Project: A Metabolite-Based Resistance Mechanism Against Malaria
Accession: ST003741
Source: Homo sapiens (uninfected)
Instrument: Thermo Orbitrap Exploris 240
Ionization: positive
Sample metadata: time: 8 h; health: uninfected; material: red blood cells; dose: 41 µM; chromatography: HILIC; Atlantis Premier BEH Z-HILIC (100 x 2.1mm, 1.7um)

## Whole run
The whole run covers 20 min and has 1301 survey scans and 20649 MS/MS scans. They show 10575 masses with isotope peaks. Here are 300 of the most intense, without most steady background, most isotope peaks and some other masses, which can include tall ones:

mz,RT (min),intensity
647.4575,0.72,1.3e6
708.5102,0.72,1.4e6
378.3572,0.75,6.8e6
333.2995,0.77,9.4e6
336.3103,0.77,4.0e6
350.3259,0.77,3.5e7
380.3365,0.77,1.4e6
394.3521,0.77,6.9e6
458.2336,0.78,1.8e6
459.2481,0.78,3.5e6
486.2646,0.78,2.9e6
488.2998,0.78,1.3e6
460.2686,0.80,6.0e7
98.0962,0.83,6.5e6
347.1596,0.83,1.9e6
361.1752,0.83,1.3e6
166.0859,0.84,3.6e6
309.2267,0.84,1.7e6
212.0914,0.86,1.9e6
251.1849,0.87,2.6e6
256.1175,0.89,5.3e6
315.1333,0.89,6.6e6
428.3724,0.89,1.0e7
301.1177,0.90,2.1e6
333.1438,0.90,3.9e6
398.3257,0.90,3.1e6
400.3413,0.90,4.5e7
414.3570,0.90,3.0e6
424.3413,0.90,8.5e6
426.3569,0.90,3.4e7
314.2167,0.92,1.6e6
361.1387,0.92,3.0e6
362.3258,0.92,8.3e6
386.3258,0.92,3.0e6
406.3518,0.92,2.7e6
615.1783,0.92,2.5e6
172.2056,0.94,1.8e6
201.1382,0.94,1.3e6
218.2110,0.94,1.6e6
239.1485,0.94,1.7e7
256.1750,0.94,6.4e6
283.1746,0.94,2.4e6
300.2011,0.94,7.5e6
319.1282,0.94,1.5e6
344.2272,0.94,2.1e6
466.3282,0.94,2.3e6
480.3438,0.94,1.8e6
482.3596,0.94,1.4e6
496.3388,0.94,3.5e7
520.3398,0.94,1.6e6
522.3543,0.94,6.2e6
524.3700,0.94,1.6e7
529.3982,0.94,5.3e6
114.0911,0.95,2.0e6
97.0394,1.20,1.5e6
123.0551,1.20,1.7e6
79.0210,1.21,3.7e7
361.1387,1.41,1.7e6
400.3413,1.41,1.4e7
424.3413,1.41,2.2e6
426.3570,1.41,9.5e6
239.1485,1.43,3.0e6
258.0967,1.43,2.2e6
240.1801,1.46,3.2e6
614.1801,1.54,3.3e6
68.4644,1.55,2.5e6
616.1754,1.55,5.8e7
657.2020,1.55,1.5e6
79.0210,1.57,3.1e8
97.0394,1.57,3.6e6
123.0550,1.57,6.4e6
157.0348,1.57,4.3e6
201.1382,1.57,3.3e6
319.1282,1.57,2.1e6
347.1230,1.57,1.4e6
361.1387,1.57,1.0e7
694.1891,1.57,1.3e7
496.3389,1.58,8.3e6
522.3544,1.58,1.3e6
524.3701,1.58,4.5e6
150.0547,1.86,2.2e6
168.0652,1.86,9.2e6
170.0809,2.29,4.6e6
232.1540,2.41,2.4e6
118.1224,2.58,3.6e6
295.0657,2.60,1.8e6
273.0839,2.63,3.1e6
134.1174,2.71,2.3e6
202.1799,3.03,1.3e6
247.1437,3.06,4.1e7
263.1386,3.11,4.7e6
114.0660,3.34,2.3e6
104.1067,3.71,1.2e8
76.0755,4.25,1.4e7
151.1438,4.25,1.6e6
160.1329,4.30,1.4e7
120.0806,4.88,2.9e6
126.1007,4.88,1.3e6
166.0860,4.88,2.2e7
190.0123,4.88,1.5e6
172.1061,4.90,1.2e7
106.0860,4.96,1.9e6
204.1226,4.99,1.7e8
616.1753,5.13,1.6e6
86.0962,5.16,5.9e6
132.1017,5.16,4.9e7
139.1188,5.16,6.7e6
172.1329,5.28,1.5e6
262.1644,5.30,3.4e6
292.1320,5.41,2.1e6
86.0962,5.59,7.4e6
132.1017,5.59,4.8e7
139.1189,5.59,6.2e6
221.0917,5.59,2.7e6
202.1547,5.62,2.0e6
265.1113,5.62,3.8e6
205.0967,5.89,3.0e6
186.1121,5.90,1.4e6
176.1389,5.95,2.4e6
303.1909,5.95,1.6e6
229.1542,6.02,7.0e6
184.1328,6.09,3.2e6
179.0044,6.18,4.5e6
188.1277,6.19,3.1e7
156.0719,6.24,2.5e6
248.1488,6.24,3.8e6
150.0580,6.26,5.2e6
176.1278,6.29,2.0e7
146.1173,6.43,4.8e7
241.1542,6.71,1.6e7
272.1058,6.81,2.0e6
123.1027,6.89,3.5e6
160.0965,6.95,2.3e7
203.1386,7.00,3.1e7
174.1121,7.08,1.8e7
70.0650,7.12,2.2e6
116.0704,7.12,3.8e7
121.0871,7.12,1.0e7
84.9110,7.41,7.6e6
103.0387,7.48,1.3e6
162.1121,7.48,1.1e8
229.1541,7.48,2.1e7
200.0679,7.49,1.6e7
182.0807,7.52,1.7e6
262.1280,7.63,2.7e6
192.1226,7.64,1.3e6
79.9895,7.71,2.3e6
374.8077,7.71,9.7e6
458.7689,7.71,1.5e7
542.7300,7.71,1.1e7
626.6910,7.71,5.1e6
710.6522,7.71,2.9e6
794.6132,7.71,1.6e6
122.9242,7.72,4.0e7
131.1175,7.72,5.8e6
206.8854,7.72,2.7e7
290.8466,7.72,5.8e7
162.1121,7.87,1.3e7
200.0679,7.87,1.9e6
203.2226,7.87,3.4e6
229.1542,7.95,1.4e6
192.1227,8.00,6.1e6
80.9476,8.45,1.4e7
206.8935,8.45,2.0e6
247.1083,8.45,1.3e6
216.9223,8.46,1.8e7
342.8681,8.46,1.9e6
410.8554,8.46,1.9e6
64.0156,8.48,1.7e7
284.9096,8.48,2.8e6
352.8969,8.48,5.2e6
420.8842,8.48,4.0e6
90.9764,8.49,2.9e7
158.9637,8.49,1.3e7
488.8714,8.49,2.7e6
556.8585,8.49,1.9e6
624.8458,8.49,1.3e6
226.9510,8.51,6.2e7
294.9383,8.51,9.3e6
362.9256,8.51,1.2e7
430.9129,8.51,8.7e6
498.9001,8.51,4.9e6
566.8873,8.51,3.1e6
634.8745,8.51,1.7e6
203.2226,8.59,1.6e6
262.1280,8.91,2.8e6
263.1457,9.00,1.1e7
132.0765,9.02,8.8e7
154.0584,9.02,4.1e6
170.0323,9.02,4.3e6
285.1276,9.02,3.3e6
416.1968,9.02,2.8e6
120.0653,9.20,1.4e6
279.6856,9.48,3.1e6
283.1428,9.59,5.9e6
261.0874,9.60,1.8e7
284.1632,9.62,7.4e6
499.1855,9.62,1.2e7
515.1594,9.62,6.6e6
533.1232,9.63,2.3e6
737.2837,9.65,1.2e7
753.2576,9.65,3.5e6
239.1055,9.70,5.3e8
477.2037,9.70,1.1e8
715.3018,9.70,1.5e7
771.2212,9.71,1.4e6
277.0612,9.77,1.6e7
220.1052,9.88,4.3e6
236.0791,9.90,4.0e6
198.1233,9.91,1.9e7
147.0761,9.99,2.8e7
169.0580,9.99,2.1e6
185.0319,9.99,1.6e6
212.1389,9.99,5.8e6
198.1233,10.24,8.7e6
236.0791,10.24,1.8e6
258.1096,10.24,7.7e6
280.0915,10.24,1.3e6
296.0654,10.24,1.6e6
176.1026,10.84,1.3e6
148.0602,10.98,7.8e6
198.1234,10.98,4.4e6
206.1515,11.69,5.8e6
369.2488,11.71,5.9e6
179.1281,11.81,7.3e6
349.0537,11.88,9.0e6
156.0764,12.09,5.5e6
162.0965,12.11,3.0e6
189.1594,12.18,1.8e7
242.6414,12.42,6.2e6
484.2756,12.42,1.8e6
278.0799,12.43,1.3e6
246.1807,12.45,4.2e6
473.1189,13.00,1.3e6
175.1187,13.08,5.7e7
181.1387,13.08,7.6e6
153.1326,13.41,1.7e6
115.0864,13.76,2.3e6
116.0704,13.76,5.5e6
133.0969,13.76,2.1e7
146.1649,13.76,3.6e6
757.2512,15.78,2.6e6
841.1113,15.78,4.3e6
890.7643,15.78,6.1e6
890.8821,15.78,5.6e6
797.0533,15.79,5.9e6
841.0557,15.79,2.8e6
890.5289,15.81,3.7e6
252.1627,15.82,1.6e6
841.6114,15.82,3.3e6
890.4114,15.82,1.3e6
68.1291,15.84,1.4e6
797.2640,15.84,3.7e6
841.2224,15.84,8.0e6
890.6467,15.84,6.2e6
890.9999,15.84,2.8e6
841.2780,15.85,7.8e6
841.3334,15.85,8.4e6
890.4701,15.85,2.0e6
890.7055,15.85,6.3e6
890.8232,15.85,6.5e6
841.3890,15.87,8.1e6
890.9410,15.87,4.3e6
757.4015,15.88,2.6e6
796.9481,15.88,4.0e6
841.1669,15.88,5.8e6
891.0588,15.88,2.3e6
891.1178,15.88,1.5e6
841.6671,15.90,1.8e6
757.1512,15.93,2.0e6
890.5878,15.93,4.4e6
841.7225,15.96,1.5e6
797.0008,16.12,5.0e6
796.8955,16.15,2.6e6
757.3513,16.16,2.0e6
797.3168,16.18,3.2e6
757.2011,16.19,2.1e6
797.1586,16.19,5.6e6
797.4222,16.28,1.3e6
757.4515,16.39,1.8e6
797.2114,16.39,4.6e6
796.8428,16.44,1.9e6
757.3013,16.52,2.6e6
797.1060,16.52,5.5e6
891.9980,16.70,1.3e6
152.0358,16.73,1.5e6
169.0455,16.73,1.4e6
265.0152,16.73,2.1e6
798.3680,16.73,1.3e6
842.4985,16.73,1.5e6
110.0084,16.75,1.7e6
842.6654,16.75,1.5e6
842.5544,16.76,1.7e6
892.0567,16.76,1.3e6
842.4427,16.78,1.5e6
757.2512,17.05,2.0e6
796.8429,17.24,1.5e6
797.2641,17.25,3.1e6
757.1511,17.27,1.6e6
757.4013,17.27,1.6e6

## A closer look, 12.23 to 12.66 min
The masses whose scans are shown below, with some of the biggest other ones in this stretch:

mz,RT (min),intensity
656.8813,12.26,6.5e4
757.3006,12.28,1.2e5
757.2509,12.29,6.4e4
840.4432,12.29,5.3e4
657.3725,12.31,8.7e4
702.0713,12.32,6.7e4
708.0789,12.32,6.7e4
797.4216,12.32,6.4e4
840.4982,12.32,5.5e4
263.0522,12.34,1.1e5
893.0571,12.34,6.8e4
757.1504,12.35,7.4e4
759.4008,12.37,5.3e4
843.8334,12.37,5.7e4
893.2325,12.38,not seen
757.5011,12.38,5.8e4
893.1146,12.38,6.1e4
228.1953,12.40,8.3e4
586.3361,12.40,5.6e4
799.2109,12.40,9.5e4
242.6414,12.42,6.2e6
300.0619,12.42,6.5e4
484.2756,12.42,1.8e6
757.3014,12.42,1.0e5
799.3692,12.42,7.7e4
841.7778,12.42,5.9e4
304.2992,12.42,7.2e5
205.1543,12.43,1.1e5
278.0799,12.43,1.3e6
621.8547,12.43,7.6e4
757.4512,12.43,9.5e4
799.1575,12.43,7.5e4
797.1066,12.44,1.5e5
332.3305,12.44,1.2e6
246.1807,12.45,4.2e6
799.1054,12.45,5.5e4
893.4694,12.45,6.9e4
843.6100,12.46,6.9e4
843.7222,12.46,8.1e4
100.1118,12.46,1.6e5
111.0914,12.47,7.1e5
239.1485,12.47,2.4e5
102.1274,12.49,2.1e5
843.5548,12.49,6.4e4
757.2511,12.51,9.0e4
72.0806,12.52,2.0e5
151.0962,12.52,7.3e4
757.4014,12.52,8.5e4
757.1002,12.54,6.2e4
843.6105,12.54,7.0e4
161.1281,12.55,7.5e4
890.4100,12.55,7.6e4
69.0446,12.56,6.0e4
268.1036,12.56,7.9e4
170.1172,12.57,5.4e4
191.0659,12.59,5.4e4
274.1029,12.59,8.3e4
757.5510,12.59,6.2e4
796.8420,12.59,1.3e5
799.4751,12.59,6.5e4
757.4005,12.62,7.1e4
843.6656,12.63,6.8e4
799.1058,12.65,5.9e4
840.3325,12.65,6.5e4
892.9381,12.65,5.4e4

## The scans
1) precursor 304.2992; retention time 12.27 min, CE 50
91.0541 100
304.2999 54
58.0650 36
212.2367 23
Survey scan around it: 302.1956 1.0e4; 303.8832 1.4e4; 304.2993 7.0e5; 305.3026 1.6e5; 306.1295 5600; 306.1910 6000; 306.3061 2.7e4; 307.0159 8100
Benzododecinium, CCCCCCCCCCCC[N+](C)(C)Cc1ccccc1 or a close isomer (C21H38N, [M]+). (p = 0.97). Likely class: Benzene and substituted derivatives.
Fragment ions: 58.0650 C3H8N+; 91.0541 C7H7+; 212.2367 C14H30N+ (C7H8 lost); 304.2999 C21H38N+ (precursor)

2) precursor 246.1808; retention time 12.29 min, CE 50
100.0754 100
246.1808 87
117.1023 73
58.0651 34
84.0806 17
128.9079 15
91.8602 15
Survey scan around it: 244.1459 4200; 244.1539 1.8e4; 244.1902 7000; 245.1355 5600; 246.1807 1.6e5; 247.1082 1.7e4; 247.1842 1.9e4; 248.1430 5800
The ion is C11H24N3O3+. (p = 1.00). Likely class: Carboxylic acids and derivatives.
Ranked candidates for C11H24N3O3 [M]+: C[N+](C)(C)CC(=O)NCCCCC(N)C(=O)O, p=0.22; C[N+](C)(C)CC(=O)NC(CCCCN)C(=O)O (in silico), p=0.12; not listed, p=0.66
Fragment ions: 58.0651 C3H8N+ (C8H16N2O3 lost); 84.0806 C5H10N+ (C6H14N2O3 lost); 100.0754 C5H10NO+ (C6H14N2O2 lost); 117.1023 C5H13N2O+ (C6H11NO2 lost); 246.1808 C11H24N3O3+ (precursor)

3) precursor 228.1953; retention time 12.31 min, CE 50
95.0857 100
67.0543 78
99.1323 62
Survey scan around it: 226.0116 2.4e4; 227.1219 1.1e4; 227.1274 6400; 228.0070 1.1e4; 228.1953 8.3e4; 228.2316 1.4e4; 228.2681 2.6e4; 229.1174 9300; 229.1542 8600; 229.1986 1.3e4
The ion is C13H26NO2+. (p = 0.99).
Fragment ions: 67.0543 C5H7+ (C8H19NO2 lost); 95.0857 C7H11+ (C6H15NO2 lost)

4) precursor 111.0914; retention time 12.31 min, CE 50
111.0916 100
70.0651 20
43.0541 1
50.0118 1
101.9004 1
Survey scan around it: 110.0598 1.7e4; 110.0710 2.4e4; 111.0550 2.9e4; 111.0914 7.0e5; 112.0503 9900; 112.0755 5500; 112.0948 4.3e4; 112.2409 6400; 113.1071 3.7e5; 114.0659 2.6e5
The ion is C6H11N2+. (p = 0.99).
Fragment ions: 43.0541 C3H7+ (C3H4N2 lost); 70.0651 C4H8N+ (C2H3N lost); 111.0916 C6H11N2+ (precursor)

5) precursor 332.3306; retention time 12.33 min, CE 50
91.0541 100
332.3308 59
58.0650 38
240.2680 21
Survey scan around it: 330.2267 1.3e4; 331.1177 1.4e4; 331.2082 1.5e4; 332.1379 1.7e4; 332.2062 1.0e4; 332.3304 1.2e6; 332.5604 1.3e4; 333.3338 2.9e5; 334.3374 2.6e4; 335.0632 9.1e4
The ion is C23H42N+. (p = 1.00). Likely class: Benzene and substituted derivatives.
Fragment ions: 58.0650 C3H8N+; 91.0541 C7H7+; 240.2680 C16H34N+ (C7H8 lost); 332.3308 C23H42N+ (precursor)

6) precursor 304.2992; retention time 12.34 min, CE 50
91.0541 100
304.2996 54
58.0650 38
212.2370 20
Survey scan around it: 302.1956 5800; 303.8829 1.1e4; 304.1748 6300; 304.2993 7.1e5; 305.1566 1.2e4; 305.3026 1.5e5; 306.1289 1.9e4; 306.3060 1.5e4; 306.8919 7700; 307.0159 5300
Benzododecinium, CCCCCCCCCCCC[N+](C)(C)Cc1ccccc1 or a close isomer (C21H38N, [M]+). (p = 0.97). Likely class: Benzene and substituted derivatives.
Fragment ions: 58.0650 C3H8N+; 91.0541 C7H7+; 212.2370 C14H30N+ (C7H8 lost); 304.2996 C21H38N+ (precursor)

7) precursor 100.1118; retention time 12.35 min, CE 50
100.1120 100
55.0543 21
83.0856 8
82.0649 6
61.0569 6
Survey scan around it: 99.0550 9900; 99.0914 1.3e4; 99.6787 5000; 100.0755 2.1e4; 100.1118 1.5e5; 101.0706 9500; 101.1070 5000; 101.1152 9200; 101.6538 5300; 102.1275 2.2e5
The ion is C6H14N+. (p = 1.00).
Fragment ions: 55.0543 C4H7+ (C2H7N lost); 83.0856 C6H11+ (NH3 lost); 100.1120 C6H14N+ (precursor)

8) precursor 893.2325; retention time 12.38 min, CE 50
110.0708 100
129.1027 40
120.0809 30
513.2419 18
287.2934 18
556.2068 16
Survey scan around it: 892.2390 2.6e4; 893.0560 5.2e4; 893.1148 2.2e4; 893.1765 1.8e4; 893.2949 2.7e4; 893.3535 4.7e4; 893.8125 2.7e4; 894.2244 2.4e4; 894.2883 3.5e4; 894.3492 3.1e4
By mass alone: 120.0809 C8H10N+, 110.0708 C5H8N3+. Commonly read as 120.0809 (phenylalanine immonium), 110.0708 (histidine immonium), though other structures fit.

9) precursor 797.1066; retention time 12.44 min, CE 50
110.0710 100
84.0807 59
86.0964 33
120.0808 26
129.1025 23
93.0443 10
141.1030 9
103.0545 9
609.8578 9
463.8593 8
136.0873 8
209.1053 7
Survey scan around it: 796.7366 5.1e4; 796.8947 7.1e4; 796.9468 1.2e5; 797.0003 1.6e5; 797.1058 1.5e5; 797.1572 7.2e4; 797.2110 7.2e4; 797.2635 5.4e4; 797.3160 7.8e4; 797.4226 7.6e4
By mass alone: 129.1025 C6H13N2O+, 120.0808 C8H10N+, 110.0710 C5H8N3+, 103.0545 C8H7+, 93.0443 C5H5N2+, 86.0964 C5H12N+, 84.0807 C5H10N+. Commonly read as 120.0808 (phenylalanine immonium), 110.0710 (histidine immonium), 86.0964 (leucine or isoleucine immonium), though other structures fit. The spectrum may be mixed.

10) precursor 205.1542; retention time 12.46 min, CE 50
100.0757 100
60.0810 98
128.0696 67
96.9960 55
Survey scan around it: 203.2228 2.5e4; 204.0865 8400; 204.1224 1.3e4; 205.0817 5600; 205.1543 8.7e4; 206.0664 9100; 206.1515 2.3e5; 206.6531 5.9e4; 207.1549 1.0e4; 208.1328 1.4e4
The ion is C9H21N2O3+. (p = 0.97). Likely class: Carboxylic acids and derivatives.
Ranked candidates: [(5S)-5-amino-5-carboxy-2-hydroxypentyl]-trimethylazanium, C[N+](C)(C)CC(O)CCC(N)C(=O)O as [M+H]+, p=0.17; 3-Hydroxy-N6,N6,N6-trimethyl-lysine, C[N+](C)(C)CCCC(O)C(N)C(=O)O as [M]+, p=0.05; not listed, p=0.78
Fragment ions: 60.0810 C3H10N+ (C6H11NO3 lost); 100.0757 C5H10NO+ (C4H11NO2 lost); 128.0696 C6H10NO2+

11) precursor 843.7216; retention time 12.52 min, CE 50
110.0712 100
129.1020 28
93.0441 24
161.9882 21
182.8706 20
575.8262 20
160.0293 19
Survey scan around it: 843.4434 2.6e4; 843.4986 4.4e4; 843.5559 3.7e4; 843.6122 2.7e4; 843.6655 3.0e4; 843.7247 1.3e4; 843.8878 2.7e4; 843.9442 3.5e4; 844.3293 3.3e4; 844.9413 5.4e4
By mass alone: 129.1020 C6H13N2O+, 110.0712 C5H8N3+. Commonly read as 110.0712 (histidine immonium), though other structures fit. The spectrum may be mixed.

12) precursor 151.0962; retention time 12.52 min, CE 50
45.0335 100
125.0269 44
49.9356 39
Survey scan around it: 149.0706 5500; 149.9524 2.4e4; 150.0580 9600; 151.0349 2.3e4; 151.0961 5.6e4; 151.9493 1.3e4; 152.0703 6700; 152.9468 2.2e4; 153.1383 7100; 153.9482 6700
C6H15O4+; most likely C6H14O4 as [M+H]+. No structure assigned. (p = 0.76).
Ranked candidates for C6H14O4 [M+H]+: Triethylene glycol, OCCOCCOCCO, p=0.35; 2,4-dimethoxybutane-1,3-diol, COCC(O)C(CO)OC, p=0.03; not listed, p=0.62
Fragment ions: 45.0335 C2H5O+ (C4H10O3 lost)

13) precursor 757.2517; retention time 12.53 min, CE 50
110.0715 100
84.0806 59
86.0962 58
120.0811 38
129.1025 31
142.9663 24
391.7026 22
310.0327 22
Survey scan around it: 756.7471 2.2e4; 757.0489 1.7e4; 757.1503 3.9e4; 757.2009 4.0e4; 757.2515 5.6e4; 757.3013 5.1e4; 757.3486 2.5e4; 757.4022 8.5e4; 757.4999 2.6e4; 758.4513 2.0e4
By mass alone: 129.1025 C6H13N2O+, 120.0811 C8H10N+, 110.0715 C5H8N3+, 86.0962 C5H12N+, 84.0806 C5H10N+. Commonly read as 120.0811 (phenylalanine immonium), 110.0715 (histidine immonium), 86.0962 (leucine or isoleucine immonium), though other structures fit. The spectrum may be mixed.

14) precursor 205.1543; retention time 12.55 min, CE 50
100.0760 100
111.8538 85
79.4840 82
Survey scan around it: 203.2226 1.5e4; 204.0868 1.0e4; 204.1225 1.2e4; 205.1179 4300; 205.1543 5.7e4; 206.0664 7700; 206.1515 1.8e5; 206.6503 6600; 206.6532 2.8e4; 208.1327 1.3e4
The ion is C9H21N2O3+. A better scan would help confirm this. Much of the strong signal is not assigned to this ion.

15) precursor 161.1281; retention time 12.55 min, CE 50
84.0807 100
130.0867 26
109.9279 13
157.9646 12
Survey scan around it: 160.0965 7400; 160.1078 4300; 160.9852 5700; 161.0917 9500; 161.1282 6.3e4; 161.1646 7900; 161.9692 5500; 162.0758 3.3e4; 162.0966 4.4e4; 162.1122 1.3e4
The ion is C7H17N2O2+. (p = 1.00).
Fragment ions: 84.0807 C5H10N+ (C2H7NO2 lost); 130.0867 C6H12NO2+ (CH5N lost)

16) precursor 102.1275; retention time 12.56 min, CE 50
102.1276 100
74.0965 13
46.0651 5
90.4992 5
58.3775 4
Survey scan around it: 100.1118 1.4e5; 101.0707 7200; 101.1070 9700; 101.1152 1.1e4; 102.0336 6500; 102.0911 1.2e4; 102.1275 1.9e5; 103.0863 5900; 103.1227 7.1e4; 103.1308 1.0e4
C6H16N+; most likely C6H15N as [M+H]+. No structure assigned. A better scan would help confirm this. (p = 0.78).
Ranked candidates for C6H15N [M+H]+: Triethylamine, CCN(CC)CC, p=0.43; hexylamine, CCCCCCN, p=0.05; not listed, p=0.52
Fragment ions: 46.0651 C2H8N+ (C4H8 lost); 74.0965 C4H12N+ (C2H4 lost); 102.1276 C6H16N+ (precursor)

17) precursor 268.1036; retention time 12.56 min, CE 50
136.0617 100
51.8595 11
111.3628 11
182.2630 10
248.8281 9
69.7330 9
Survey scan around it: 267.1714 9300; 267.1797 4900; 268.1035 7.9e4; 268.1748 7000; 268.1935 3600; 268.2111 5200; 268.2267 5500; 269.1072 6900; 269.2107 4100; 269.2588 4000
The ion is C10H14N5O4+. A better scan would help confirm this. (p = 0.97).
Ranked candidates for C10H13N5O4 [M+H]+: 2-(hydroxymethyl)-5-(2-imino-1H-purin-9-yl)oxolane-3,4-diol, N=c1nc2c(c[nH]1)ncn2C1OC(CO)C(O)C1O, p=0.14; Adenosine, Nc1ncnc2c1ncn2C1OC(CO)C(O)C1O, p=0.04; 2-(6-aminopurin-9-yl)oxane-3,4,5-triol, Nc1ncnc2c1ncn2C1OCC(O)C(O)C1O, p=0.04; not listed, p=0.78
Fragment ions: 136.0617 C5H6N5+ (C5H8O4 lost)

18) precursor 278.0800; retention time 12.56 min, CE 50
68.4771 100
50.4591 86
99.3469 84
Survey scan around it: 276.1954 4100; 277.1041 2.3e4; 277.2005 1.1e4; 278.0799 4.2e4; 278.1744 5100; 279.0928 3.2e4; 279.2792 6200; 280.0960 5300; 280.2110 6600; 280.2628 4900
The ion is C9H16N3O5S+. A better scan would help confirm this. Much of the strong signal is not assigned to this ion.

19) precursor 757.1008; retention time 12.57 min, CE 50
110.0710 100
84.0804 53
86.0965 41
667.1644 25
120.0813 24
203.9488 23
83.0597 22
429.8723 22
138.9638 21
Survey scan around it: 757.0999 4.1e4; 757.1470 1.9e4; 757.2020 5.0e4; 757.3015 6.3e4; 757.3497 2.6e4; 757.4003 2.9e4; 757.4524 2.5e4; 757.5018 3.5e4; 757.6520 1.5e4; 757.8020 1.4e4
By mass alone: 110.0710 C5H8N3+, 86.0965 C5H12N+, 84.0804 C5H10N+. Commonly read as 110.0710 (histidine immonium), 86.0965 (leucine or isoleucine immonium), 84.0804 (lysine or pipecolate immonium), though other structures fit. The spectrum may be mixed.

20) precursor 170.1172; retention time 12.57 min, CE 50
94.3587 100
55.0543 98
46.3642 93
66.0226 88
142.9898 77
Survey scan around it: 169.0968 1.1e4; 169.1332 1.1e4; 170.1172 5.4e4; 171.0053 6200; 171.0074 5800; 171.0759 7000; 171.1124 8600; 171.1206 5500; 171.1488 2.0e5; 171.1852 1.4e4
The ion is C9H16NO2+. Much of the strong signal is not assigned to this ion.

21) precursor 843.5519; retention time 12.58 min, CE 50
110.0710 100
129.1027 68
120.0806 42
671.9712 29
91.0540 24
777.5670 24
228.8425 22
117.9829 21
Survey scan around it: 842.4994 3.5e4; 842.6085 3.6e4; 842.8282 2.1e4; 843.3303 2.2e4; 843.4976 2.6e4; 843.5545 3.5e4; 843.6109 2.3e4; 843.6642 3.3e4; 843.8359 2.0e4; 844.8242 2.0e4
By mass alone: 120.0806 C8H10N+, 110.0710 C5H8N3+, 91.0540 C7H7+. Commonly read as 120.0806 (phenylalanine immonium), 110.0710 (histidine immonium), 91.0540 (benzyl or tropylium), though other structures fit. The spectrum may be mixed.

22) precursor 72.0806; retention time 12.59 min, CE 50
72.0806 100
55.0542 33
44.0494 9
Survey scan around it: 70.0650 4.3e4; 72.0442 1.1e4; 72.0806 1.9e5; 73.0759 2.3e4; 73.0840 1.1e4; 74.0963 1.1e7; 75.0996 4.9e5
C4H10N+; most likely C4H9N as [M+H]+. No structure assigned. (p = 0.88).
Ranked candidates: Pyrrolidine, C1CCNC1 as [M+H]+, p=0.22; 1-aminobutan-2-ol, CCC(O)CN as [M+H-H2O]+, p=0.03; not listed, p=0.75
Fragment ions: 44.0494 C2H6N+ (C2H4 lost); 55.0542 C4H7+ (NH3 lost); 72.0806 C4H10N+ (precursor)

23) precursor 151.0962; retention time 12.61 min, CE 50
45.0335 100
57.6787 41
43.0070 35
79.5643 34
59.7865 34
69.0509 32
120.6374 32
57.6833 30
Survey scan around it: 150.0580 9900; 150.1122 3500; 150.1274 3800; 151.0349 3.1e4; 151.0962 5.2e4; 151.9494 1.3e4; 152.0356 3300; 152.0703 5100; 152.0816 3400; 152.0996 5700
C6H15O4+; most likely C6H14O4 as [M+H]+. No structure assigned. Much of the strong signal is not assigned to this ion.

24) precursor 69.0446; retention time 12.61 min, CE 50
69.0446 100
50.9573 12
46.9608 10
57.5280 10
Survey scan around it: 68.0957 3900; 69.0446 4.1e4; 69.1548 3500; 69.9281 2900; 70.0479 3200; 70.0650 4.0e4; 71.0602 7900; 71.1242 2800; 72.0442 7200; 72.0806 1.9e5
The ion is C3H5N2+. May be an in-source fragment.

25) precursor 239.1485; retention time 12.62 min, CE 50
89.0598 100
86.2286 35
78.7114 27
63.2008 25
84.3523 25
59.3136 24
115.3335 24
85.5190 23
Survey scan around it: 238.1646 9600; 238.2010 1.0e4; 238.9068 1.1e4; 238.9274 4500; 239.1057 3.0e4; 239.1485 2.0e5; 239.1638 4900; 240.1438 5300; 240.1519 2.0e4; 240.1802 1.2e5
The ion is C10H23O6+. A better scan would help confirm this. Much of the strong signal is not assigned to this ion.

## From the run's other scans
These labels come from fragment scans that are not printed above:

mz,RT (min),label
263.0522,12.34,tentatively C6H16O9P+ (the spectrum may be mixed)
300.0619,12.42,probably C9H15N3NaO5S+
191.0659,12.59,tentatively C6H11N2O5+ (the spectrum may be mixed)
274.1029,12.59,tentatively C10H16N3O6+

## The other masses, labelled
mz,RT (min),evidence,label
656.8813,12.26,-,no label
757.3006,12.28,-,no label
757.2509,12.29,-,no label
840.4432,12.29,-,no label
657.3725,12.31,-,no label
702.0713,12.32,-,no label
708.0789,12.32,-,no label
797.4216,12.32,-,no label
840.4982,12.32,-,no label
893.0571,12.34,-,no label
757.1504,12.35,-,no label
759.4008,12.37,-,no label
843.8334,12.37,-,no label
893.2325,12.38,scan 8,no label
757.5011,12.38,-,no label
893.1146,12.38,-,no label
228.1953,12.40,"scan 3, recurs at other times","C13H26NO2+ (perhaps background, or a peak's tail)"
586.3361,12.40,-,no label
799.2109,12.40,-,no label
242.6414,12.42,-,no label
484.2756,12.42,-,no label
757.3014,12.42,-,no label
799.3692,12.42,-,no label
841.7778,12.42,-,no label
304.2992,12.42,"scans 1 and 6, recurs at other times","Benzododecinium or an isomer, C21H38N [M]+, usually a lab contaminant (perhaps background, or a peak's tail)"
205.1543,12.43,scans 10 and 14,C9H21N2O3+
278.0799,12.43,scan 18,probably C9H16N3O5S+ (the spectrum may be mixed)
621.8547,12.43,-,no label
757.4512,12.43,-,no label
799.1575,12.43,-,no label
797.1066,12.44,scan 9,no label
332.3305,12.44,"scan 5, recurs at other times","C23H42N+ (perhaps background, or a peak's tail)"
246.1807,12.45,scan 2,C11H24N3O3+
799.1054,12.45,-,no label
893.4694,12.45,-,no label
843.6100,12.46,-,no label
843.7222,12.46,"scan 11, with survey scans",probably an isotope peak of 841.7224
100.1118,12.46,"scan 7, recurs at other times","C6H14N+ (perhaps background, or a peak's tail)"
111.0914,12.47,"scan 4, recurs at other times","C6H11N2+ (perhaps background, or a peak's tail)"
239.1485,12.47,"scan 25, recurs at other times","probably C10H23O6+ (the spectrum may be mixed) (perhaps background, or a peak's tail)"
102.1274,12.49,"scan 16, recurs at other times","probably C6H15N [M+H]+ (perhaps background, or a peak's tail)"
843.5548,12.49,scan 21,no label
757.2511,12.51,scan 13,no label
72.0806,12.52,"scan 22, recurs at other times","probably C4H9N [M+H]+ (perhaps background, or a peak's tail)"
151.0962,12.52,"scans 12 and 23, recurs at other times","probably C6H14O4 [M+H]+ (perhaps background, or a peak's tail)"
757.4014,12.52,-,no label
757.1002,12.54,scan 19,no label
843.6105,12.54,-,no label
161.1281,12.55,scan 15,C7H17N2O2+
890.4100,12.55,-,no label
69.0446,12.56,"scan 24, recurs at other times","probably C3H5N2+ (perhaps background, or a peak's tail)"
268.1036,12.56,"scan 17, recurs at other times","probably C10H14N5O4+ (perhaps background, or a peak's tail)"
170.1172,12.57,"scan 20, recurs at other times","probably C9H16NO2+ (the spectrum may be mixed) (perhaps background, or a peak's tail)"
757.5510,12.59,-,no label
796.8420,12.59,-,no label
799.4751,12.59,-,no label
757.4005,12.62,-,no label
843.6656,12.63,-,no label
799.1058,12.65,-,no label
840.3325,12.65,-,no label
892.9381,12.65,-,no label